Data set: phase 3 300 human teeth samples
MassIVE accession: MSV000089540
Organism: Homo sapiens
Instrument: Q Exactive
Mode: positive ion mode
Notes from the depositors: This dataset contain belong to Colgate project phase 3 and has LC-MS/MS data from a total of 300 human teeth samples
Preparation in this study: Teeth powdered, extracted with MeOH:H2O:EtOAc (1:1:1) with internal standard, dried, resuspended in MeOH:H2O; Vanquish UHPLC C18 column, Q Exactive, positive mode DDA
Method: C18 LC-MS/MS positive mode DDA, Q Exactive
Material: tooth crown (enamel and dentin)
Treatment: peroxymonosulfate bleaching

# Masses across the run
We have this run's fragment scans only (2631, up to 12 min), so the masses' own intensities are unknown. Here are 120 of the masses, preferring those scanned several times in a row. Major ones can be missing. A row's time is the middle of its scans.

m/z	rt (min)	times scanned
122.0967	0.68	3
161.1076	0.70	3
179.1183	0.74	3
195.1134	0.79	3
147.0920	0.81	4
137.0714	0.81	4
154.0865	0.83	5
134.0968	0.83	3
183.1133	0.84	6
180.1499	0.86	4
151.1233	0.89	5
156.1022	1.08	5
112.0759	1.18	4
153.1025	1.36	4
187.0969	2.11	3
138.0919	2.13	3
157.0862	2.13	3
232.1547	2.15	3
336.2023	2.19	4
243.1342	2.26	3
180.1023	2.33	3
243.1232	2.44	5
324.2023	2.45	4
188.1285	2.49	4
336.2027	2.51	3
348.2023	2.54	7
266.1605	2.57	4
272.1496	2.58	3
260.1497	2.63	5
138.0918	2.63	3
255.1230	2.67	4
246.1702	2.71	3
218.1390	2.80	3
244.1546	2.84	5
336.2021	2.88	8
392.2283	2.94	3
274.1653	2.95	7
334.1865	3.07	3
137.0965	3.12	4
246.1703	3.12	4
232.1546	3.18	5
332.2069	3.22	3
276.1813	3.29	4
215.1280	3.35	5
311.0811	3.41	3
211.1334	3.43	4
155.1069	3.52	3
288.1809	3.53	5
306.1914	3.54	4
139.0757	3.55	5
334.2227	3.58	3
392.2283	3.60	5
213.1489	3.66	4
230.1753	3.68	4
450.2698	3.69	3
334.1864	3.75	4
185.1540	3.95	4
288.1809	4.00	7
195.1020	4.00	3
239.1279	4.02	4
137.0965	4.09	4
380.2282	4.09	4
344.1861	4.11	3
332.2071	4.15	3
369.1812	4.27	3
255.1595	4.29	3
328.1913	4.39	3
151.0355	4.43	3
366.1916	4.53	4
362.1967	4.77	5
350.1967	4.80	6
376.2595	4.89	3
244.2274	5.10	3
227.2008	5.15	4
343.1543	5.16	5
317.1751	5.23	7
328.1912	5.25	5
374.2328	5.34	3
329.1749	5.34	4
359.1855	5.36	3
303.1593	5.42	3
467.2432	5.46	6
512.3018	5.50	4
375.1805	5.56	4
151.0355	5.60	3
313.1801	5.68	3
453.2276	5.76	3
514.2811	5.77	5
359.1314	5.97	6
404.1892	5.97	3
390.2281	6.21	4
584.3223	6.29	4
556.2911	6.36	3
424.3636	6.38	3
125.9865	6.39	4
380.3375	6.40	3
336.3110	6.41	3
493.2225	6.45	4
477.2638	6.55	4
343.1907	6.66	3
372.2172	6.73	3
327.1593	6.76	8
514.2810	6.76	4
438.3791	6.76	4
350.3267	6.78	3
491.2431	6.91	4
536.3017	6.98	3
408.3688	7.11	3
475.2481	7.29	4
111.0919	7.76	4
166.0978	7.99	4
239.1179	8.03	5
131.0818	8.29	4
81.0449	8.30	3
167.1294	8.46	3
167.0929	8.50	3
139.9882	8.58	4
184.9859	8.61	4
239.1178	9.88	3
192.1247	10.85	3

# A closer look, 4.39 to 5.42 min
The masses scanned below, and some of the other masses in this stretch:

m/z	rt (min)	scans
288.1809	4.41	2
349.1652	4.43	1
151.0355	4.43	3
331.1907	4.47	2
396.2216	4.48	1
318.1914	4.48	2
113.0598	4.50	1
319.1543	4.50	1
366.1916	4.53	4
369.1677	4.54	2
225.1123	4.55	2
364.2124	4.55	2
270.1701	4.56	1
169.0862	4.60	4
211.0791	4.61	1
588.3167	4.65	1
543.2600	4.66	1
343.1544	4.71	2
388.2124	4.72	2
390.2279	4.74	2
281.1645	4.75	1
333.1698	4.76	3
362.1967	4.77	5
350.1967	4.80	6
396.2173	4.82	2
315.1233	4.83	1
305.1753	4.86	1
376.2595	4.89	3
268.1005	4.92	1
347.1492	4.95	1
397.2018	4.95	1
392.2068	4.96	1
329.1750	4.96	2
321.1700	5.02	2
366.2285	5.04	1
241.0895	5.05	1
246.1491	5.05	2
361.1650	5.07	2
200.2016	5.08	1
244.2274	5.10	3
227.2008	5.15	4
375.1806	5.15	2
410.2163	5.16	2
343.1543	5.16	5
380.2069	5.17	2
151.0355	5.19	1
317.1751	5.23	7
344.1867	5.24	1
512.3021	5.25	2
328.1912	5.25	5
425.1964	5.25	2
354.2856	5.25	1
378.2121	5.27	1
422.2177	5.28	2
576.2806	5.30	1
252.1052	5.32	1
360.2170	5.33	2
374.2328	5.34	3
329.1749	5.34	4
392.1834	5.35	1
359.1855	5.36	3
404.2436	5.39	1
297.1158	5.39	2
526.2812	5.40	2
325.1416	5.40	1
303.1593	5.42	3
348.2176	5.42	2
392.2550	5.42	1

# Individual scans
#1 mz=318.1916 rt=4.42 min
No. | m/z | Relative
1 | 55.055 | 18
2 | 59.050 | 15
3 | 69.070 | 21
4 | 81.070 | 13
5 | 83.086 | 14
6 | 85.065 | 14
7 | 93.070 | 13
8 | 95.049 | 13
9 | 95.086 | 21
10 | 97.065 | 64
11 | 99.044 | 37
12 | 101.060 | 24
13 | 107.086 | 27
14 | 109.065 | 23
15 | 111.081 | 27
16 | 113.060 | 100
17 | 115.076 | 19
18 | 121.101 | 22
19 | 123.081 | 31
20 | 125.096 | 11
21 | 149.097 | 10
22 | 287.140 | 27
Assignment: C15H28NO6+; most likely C15H24O6 as [M+NH4]+. No structure assigned.
Peak assignments: 55.055 C4H7+ | 59.050 C3H7O+ | 69.070 C5H9+ | 81.070 C6H9+ | 83.086 C6H11+ | 85.065 C5H9O+ | 93.070 C7H9+ | 95.049 C6H7O+ | 95.086 C7H11+ | 97.065 C6H9O+ | 99.044 C5H7O2+ | 101.060 C5H9O2+ | 107.086 C8H11+ | 109.065 C7H9O+ | 111.081 C7H11O+ | 113.060 C6H9O2+ | 115.076 C6H11O2+ | 121.101 C9H13+ (loss of C6H15NO6) | 125.096 C8H13O+ (loss of C7H15NO5) | 149.097 C10H13O+

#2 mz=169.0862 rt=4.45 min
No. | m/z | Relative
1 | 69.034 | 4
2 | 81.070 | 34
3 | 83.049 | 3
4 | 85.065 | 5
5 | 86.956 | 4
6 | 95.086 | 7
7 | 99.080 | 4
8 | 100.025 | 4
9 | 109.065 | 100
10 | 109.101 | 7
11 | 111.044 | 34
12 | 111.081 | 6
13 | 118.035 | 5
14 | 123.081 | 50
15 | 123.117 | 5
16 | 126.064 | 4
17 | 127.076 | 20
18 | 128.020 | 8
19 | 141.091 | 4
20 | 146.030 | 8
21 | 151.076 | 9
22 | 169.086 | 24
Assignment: The ion is C9H13O3+.
Peak assignments: 69.034 C4H5O+ (loss of C5H8O2) | 81.070 C6H9+ (loss of C3H4O3) | 85.065 C5H9O+ (loss of C4H4O2) | 95.086 C7H11+ (loss of C2H2O3) | 99.080 C6H11O+ (loss of C3H2O2) | 109.065 C7H9O+ (loss of C2H4O2) | 111.044 C6H7O2+ (loss of C3H6O) | 111.081 C7H11O+ (loss of C2H2O2) | 127.076 C7H11O2+ (loss of C2H2O) | 151.076 C9H11O2+ (loss of H2O) | 169.086 precursor

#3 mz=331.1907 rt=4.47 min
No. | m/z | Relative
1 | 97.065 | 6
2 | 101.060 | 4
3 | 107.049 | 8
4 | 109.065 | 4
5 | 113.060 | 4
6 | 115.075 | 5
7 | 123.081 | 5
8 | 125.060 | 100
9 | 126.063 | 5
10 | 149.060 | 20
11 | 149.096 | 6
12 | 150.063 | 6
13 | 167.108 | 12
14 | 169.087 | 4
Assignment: The ion is C20H27O4+.
Peak assignments: 97.065 C6H9O+ | 101.060 C5H9O2+ | 107.049 C7H7O+ | 115.075 C6H11O2+ | 125.060 C7H9O2+ | 149.060 C9H9O2+ (loss of C11H18O2) | 149.096 C10H13O+ (loss of C10H14O3) | 167.108 C10H15O2+ (loss of C10H12O2)

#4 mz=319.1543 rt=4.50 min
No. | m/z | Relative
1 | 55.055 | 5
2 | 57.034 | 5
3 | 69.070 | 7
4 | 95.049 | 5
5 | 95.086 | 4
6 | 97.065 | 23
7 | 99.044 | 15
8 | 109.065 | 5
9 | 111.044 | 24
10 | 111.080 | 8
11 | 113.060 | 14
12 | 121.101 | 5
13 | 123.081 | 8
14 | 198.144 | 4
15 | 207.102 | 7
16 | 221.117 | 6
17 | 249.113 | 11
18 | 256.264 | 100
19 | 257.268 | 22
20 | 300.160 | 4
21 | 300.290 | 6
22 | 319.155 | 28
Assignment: Best ion formula, uncertain: C18H23O5+.

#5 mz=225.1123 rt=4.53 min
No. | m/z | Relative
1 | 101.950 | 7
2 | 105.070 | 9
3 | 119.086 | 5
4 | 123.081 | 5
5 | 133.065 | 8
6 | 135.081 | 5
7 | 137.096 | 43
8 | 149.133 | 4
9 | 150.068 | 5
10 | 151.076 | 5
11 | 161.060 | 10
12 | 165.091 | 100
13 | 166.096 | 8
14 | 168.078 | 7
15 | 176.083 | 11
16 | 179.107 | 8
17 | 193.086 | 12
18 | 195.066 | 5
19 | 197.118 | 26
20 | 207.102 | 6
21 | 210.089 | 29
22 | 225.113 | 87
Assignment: The ion is C12H17O4+.
Peak assignments: 105.070 C8H9+ (loss of C4H8O4) | 119.086 C9H11+ (loss of C3H6O4) | 133.065 C9H9O+ (loss of C3H8O3) | 135.081 C9H11O+ (loss of C3H6O3) | 137.096 C9H13O+ (loss of C3H4O3) | 151.076 C9H11O2+ (loss of C3H6O2) | 161.060 C10H9O2+ | 165.091 C10H13O2+ (loss of C2H4O2) | 176.083 C11H12O2+• | 179.107 C11H15O2+ (loss of CH2O2) | 193.086 C11H13O3+ (loss of CH4O) | 195.066 C10H11O4+ (loss of C2H6) | 197.118 C11H17O3+ (loss of CO) | 207.102 C12H15O3+ (loss of H2O) | 210.089 C11H14O4+• | 225.113 precursor

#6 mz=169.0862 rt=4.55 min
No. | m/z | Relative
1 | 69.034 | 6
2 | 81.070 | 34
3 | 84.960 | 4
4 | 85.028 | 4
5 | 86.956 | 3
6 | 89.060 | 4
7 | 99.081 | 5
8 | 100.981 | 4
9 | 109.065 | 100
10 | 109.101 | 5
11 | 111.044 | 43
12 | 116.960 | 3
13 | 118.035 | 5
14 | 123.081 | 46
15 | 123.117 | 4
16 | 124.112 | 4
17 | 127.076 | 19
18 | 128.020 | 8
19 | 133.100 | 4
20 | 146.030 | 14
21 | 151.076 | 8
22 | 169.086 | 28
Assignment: The ion is C9H13O3+.
Peak assignments: 69.034 C4H5O+ (loss of C5H8O2) | 81.070 C6H9+ (loss of C3H4O3) | 85.028 C4H5O2+ (loss of C5H8O) | 89.060 C4H9O2+ (loss of C5H4O) | 99.081 C6H11O+ (loss of C3H2O2) | 109.065 C7H9O+ (loss of C2H4O2) | 111.044 C6H7O2+ (loss of C3H6O) | 127.076 C7H11O2+ (loss of C2H2O) | 151.076 C9H11O2+ (loss of H2O) | 169.086 precursor

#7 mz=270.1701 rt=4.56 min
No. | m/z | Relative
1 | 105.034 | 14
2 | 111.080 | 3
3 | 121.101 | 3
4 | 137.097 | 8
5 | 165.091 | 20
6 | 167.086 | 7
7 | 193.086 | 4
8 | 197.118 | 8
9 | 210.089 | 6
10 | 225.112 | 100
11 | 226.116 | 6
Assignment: Best ion formula, uncertain: C14H24NO4+. Another ion of the same compound would help confirm this.
Peak assignments: 105.034 C7H5O+ | 137.097 C9H13O+ (loss of C5H11NO3) | 165.091 C10H13O2+ (loss of C4H11NO2) | 167.086 C13H11+ | 193.086 C11H13O3+ | 197.118 C11H17O3+ (loss of C3H7NO) | 225.112 C12H17O4+ (loss of C2H7N)

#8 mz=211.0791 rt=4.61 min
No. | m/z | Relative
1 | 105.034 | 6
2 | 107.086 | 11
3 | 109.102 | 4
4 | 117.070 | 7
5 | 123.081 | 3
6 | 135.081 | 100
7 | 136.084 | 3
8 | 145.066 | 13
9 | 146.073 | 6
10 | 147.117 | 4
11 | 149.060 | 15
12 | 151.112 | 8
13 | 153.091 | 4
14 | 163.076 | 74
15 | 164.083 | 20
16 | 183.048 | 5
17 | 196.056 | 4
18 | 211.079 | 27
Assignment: C11H15O2S+; most likely C11H14O2S as [M+H]+. No structure assigned.
Peak assignments: 105.034 C7H5O+ (loss of C4H10OS) | 107.086 C8H11+ (loss of C3H4O2S) | 117.070 C9H9+ (loss of C2H6O2S) | 135.081 C9H11O+ (loss of C2H4OS) | 145.066 C10H9O+ | 149.060 C9H9O2+ (loss of C2H6S) | 151.112 C10H15O+ (loss of COS) | 163.076 C10H11O2+ (loss of CH4S) | 164.083 C10H12O2+• | 183.048 C9H11O2S+ (loss of C2H4) | 211.079 precursor

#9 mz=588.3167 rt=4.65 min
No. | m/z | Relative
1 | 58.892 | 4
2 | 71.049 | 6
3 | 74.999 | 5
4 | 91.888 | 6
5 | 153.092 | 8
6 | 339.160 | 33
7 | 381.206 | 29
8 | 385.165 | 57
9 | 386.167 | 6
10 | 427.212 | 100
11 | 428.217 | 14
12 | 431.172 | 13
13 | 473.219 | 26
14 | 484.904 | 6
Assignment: Tentative formulas, best first: C32H46NO9+, score 0.58. Under C32H46NO9+: assigned product ions: 473.219 C26H33O8+, 431.172 C23H27O8+, 427.212 C25H31O6+, 385.165 C22H25O6+, 381.206 C24H29O4+, 339.160 C21H23O4+, 153.092 C9H13O2+, 71.049 C4H7O+.

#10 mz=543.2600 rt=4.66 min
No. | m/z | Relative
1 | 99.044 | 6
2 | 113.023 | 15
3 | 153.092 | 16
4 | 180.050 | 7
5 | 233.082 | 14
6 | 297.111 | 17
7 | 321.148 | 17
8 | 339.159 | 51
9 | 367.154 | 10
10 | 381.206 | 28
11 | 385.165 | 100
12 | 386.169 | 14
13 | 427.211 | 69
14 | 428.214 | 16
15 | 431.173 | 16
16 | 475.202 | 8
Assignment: Fragments with one fitting formula: 113.023 C5H5O3+, 99.044 C5H7O2+.

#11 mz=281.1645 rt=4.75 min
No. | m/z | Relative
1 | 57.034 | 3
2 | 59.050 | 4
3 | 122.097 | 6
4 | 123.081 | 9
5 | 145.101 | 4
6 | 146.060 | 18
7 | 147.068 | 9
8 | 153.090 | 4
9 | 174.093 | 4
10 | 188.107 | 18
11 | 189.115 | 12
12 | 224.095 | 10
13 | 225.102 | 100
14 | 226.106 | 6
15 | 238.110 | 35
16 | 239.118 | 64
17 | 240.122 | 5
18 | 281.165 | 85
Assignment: Best ion formula, uncertain: C18H21N2O+.
Peak assignments: 122.097 C8H12N+ (loss of C10H9NO) | 145.101 C11H13+ (loss of C7H8N2O) | 146.060 C9H8NO+ (loss of C9H13N) | 174.093 C11H12NO+ (loss of C7H9N) | 188.107 C12H14NO+ (loss of C6H7N) | 189.115 C12H15NO+• | 224.095 C14H12N2O+• | 225.102 C14H13N2O+ (loss of C4H8) | 238.110 C15H14N2O+• | 239.118 C15H15N2O+ (loss of C3H6) | 281.165 precursor

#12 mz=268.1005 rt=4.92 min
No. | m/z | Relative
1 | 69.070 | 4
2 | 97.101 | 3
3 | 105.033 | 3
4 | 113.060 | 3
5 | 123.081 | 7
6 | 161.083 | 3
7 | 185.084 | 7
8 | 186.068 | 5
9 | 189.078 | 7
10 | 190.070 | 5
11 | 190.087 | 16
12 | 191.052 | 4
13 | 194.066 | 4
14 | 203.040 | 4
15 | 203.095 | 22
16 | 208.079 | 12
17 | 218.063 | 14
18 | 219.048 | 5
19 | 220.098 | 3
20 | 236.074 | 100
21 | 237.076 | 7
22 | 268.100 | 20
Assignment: C13H18NO3S+; most likely C13H17NO3S as [M+H]+. No structure assigned.
Peak assignments: 190.087 C11H12NO2+ (loss of C2H6OS) | 203.095 C12H13NO2+• | 208.079 C11H14NOS+ (loss of C2H4O2) | 218.063 C12H12NOS+ | 219.048 C12H11O2S+ | 236.074 C12H14NO2S+ (loss of CH4O) | 268.100 precursor

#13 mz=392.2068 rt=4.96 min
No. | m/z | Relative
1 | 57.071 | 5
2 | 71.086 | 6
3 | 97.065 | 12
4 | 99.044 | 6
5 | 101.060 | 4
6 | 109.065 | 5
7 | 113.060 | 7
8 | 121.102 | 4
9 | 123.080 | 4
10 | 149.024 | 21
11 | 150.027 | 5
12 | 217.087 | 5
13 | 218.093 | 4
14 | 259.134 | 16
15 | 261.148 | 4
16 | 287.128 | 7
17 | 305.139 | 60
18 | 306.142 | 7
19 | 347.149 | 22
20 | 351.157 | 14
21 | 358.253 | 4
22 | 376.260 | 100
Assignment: Best ion formula, uncertain: C21H30NO6+.
Peak assignments: 57.071 C4H9+ | 71.086 C5H11+ | 97.065 C6H9O+ | 99.044 C5H7O2+ | 101.060 C5H9O2+ | 109.065 C7H9O+ | 113.060 C6H9O2+ | 149.024 C8H5O3+ | 217.087 C13H13O3+ (loss of C8H17NO3) | 259.134 C16H19O3+ (loss of C5H11NO3) | 287.128 C17H19O4+ (loss of C4H11NO2) | 305.139 C17H21O5+ (loss of C4H9NO) | 347.149 C19H23O6+ (loss of C2H7N)

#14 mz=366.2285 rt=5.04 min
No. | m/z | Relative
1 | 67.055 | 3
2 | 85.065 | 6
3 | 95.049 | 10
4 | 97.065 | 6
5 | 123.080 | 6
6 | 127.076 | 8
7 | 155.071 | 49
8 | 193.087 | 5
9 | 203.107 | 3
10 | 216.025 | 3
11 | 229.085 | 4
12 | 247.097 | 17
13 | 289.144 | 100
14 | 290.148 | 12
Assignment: C20H32NO5+; most likely C20H28O5 as [M+NH4]+. No structure assigned.
Peak assignments: 85.065 C5H9O+ | 95.049 C6H7O+ | 97.065 C6H9O+ | 127.076 C7H11O2+ | 155.071 C8H11O3+ | 193.087 C11H13O3+ (loss of C9H19NO2) | 289.144 C17H21O4+

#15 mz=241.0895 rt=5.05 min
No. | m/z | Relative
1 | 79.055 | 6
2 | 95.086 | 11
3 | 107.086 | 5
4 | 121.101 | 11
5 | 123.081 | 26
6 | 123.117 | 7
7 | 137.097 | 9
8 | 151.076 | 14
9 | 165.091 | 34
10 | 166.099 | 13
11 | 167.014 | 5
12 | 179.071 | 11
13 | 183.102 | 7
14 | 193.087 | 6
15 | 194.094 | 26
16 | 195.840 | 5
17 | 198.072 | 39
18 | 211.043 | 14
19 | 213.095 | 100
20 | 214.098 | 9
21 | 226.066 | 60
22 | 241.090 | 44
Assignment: Mass differences fit CO to 213.095. Tentative formulas, best first: C12H17O3S+, score 0.83. Under C12H17O3S+: assigned ions: 213.095 C11H17O2S+, 211.043 C10H11O3S+, 193.087 C11H13O3+, 183.102 C10H15O3+, 179.071 C10H11O3+, 165.091 C10H13O2+, 151.076 C9H11O2+, 137.097 C9H13O+, 123.117 C9H15+, 121.101 C9H13+, 107.086 C8H11+, 95.086 C7H11+, 79.055 C6H7+.

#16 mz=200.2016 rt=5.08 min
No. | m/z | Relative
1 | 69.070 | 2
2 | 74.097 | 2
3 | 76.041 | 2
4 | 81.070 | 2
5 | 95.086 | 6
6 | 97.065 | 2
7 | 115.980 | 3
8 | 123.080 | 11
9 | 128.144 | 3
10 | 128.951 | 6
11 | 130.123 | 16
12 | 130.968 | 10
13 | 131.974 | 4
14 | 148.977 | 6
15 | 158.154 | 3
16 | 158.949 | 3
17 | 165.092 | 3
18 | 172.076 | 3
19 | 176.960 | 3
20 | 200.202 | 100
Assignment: Best ion formula, uncertain: C12H26NO+. A better scan would help confirm this.

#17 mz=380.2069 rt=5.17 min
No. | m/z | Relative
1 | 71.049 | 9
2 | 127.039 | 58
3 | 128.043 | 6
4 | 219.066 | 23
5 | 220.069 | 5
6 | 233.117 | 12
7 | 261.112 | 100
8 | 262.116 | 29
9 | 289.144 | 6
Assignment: C20H30NO6+; most likely C20H26O6 as [M+NH4]+. No structure assigned.
Peak assignments: 71.049 C4H7O+ | 127.039 C6H7O3+ | 219.066 C12H11O4+ (loss of C8H19NO2) | 233.117 C14H17O3+ (loss of C6H13NO3) | 261.112 C15H17O4+ (loss of C5H13NO2) | 289.144 C17H21O4+ (loss of C3H9NO2)

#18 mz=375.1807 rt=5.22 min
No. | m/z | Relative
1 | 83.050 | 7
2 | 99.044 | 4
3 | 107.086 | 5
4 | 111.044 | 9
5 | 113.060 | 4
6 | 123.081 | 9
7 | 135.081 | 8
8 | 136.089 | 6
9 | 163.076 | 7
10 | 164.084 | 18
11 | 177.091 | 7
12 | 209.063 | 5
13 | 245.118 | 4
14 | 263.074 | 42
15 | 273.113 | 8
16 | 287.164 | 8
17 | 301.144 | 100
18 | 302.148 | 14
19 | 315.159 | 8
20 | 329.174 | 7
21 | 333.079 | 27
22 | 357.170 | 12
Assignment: C21H27O6+; most likely C21H26O6 as [M+H]+. No structure assigned.
Peak assignments: 83.050 C5H7O+ | 99.044 C5H7O2+ | 107.086 C8H11+ | 111.044 C6H7O2+ | 113.060 C6H9O2+ | 135.081 C9H11O+ | 163.076 C10H11O2+ | 164.084 C10H12O2+• | 177.091 C11H13O2+ (loss of C10H14O4) | 245.118 C15H17O3+ (loss of C6H10O3) | 273.113 C16H17O4+ (loss of C5H10O2) | 301.144 C18H21O4+ (loss of C3H6O2) | 357.170 C21H25O5+ (loss of H2O)

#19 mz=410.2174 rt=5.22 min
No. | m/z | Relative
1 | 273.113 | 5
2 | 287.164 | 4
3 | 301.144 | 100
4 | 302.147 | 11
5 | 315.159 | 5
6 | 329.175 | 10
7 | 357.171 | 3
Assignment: Tentative formulas, best first: C21H32NO7+, score 0.63. Under C21H32NO7+: fragment formulas: 329.175 C20H25O4+, 315.159 C19H23O4+, 301.144 C18H21O4+, 287.164 C18H23O3+.

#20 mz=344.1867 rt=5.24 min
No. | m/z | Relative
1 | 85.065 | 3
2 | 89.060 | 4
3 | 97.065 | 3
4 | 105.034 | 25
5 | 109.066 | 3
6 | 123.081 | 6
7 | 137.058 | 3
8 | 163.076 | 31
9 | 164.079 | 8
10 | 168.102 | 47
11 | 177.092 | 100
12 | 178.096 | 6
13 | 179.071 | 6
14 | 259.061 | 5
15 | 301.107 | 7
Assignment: Best ion formula, uncertain: C20H26NO4+.
Peak assignments: 105.034 C7H5O+ | 163.076 C10H11O2+ (loss of C10H15NO2) | 168.102 C9H14NO2+ (loss of C11H12O2) | 177.092 C11H13O2+ (loss of C9H13NO2) | 179.071 C10H11O3+ (loss of C10H15NO)

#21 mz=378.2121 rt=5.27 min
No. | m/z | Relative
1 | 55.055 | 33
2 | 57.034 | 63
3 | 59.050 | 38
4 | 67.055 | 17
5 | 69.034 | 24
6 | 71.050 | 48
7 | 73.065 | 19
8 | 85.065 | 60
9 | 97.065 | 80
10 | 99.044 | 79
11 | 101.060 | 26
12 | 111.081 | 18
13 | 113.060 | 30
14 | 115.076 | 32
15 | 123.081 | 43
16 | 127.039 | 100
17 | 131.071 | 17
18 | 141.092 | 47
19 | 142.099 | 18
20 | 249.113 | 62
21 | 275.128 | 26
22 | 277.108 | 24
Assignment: C17H32NO8+; most likely C17H28O8 as [M+NH4]+. No structure assigned.
Peak assignments: 55.055 C4H7+ | 57.034 C3H5O+ | 59.050 C3H7O+ | 67.055 C5H7+ | 69.034 C4H5O+ | 71.050 C4H7O+ | 73.065 C4H9O+ | 85.065 C5H9O+ | 97.065 C6H9O+ | 99.044 C5H7O2+ | 101.060 C5H9O2+ | 111.081 C7H11O+ | 113.060 C6H9O2+ | 115.076 C6H11O2+ | 127.039 C6H7O3+ | 131.071 C6H11O3+ | 141.092 C8H13O2+ | 249.113 C14H17O4+ | 275.128 C16H19O4+

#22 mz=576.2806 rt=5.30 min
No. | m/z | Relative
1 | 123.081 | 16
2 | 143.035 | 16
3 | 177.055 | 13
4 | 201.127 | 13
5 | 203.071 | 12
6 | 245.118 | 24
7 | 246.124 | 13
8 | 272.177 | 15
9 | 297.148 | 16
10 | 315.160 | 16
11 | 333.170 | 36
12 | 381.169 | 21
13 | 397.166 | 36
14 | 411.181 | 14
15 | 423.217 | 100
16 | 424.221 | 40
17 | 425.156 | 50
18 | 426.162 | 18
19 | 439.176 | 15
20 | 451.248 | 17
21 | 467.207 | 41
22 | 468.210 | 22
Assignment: No confident match or formula.

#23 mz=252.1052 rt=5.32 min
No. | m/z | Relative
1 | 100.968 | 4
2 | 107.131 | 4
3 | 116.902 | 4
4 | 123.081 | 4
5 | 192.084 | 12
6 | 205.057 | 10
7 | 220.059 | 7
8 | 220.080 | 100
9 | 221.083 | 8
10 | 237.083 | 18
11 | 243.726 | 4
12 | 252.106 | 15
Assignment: Best ion formula, uncertain: C13H18NO2S+. A better scan would help confirm this.
Peak assignments: 192.084 C11H14NS+ (loss of C2H4O2) | 205.057 C11H11NOS+• | 220.080 C12H14NOS+ (loss of CH4O) | 237.083 C12H15NO2S+• | 252.106 precursor

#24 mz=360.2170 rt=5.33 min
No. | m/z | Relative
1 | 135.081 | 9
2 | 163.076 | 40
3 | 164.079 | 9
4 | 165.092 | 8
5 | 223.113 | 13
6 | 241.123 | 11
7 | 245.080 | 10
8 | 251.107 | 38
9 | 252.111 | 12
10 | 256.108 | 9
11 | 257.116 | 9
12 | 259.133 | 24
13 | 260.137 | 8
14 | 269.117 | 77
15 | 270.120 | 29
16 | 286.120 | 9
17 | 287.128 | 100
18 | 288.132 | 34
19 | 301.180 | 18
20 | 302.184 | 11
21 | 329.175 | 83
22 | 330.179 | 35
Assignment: Mass differences fit CH5N to 329.175. Fragments with one fitting formula: 165.092 C10H13O2+, 135.081 C9H11O+. Tentative formulas, best first: C21H30NO4+, score 0.36.

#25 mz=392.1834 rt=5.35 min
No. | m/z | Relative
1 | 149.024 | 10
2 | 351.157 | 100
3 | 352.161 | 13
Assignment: Tentative formulas, best first: C17H31NO7P+, score 0.20; C22H27NNaO4+, score 0.09.

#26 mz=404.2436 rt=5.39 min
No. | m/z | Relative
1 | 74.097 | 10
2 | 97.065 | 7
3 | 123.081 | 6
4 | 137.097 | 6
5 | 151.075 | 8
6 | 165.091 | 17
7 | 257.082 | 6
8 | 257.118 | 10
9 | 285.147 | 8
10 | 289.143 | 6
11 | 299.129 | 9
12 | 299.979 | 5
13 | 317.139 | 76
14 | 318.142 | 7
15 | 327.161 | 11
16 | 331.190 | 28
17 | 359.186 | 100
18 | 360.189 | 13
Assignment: Best ion formula, uncertain: C23H34NO5+.
Peak assignments: 74.097 C4H12N+ | 97.065 C6H9O+ | 137.097 C9H13O+ | 151.075 C9H11O2+ | 165.091 C10H13O2+ | 257.118 C16H17O3+ (loss of C7H17NO2) | 317.139 C18H21O5+ (loss of C5H13N) | 327.161 C20H23O4+ | 359.186 C21H27O5+ (loss of C2H7N)

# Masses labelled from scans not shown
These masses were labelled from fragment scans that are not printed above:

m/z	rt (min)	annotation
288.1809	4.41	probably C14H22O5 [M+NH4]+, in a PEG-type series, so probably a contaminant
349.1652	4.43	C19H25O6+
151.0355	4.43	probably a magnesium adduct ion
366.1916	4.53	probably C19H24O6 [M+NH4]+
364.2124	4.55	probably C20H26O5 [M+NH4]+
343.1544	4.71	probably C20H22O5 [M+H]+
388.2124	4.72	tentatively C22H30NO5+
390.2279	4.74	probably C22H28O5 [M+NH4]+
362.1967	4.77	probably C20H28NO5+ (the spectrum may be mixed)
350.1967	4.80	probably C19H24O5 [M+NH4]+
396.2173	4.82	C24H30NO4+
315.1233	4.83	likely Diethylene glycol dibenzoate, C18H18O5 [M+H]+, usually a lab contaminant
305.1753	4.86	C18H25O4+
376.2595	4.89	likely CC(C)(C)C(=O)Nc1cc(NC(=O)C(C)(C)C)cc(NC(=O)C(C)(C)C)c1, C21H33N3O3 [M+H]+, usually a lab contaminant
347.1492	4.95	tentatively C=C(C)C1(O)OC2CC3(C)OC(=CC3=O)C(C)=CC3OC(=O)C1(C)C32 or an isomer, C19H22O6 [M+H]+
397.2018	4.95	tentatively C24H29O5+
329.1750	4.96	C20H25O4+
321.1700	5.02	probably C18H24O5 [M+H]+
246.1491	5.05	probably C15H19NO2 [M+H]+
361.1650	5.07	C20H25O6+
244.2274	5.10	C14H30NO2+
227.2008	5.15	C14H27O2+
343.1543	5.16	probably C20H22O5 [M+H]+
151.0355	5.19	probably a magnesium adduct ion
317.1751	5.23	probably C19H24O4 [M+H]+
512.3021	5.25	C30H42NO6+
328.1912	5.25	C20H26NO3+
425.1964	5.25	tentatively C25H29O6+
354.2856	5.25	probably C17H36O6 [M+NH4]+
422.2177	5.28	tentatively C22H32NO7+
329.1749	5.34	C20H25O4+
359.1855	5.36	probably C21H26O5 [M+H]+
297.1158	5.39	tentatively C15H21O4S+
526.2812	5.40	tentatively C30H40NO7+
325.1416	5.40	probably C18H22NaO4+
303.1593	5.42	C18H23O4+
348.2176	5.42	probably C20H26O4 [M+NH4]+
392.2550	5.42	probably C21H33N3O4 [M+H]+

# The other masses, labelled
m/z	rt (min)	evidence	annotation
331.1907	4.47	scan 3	C20H27O4+
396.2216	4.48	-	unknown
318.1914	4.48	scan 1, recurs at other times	probably C15H24O6 [M+NH4]+ (perhaps background, or a peak's tail)
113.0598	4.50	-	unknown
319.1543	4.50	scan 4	tentatively C18H23O5+
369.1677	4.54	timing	probably [M+Na]+ of the molecule that gives 364.2124 (C20H26O5)
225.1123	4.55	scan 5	C12H17O4+
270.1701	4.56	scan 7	tentatively C14H24NO4+
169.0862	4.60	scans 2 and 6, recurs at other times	C9H13O3+ (perhaps background, or a peak's tail)
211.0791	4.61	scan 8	probably C11H14O2S [M+H]+
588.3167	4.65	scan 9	unknown
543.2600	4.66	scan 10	unknown
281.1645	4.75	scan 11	tentatively C18H21N2O+
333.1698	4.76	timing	probably [M+H]+ of the molecule that gives 350.1967 (C19H24O5)
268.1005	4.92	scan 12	probably C13H17NO3S [M+H]+
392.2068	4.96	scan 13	tentatively C21H30NO6+
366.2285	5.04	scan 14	probably C20H28O5 [M+NH4]+
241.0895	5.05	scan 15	unknown
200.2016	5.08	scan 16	tentatively C12H26NO+
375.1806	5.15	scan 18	probably C21H26O6 [M+H]+
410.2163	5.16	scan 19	unknown
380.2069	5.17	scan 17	probably C20H26O6 [M+NH4]+
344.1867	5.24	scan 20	tentatively C20H26NO4+
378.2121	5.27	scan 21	probably C17H28O8 [M+NH4]+
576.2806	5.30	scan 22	unknown
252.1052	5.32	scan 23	tentatively C13H18NO2S+
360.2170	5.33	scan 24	unknown
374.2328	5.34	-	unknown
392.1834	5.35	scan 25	unknown
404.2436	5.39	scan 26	tentatively C23H34NO5+

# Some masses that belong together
- At 4.55 min, 2 masses probably come from one molecule, C20H26O5: 364.2124 [M+NH4]+ and 369.1677 [M+Na]+.
- At 4.80 min, 2 masses probably come from one molecule, C19H24O5: 350.1967 [M+NH4]+ and 333.1698 [M+H]+.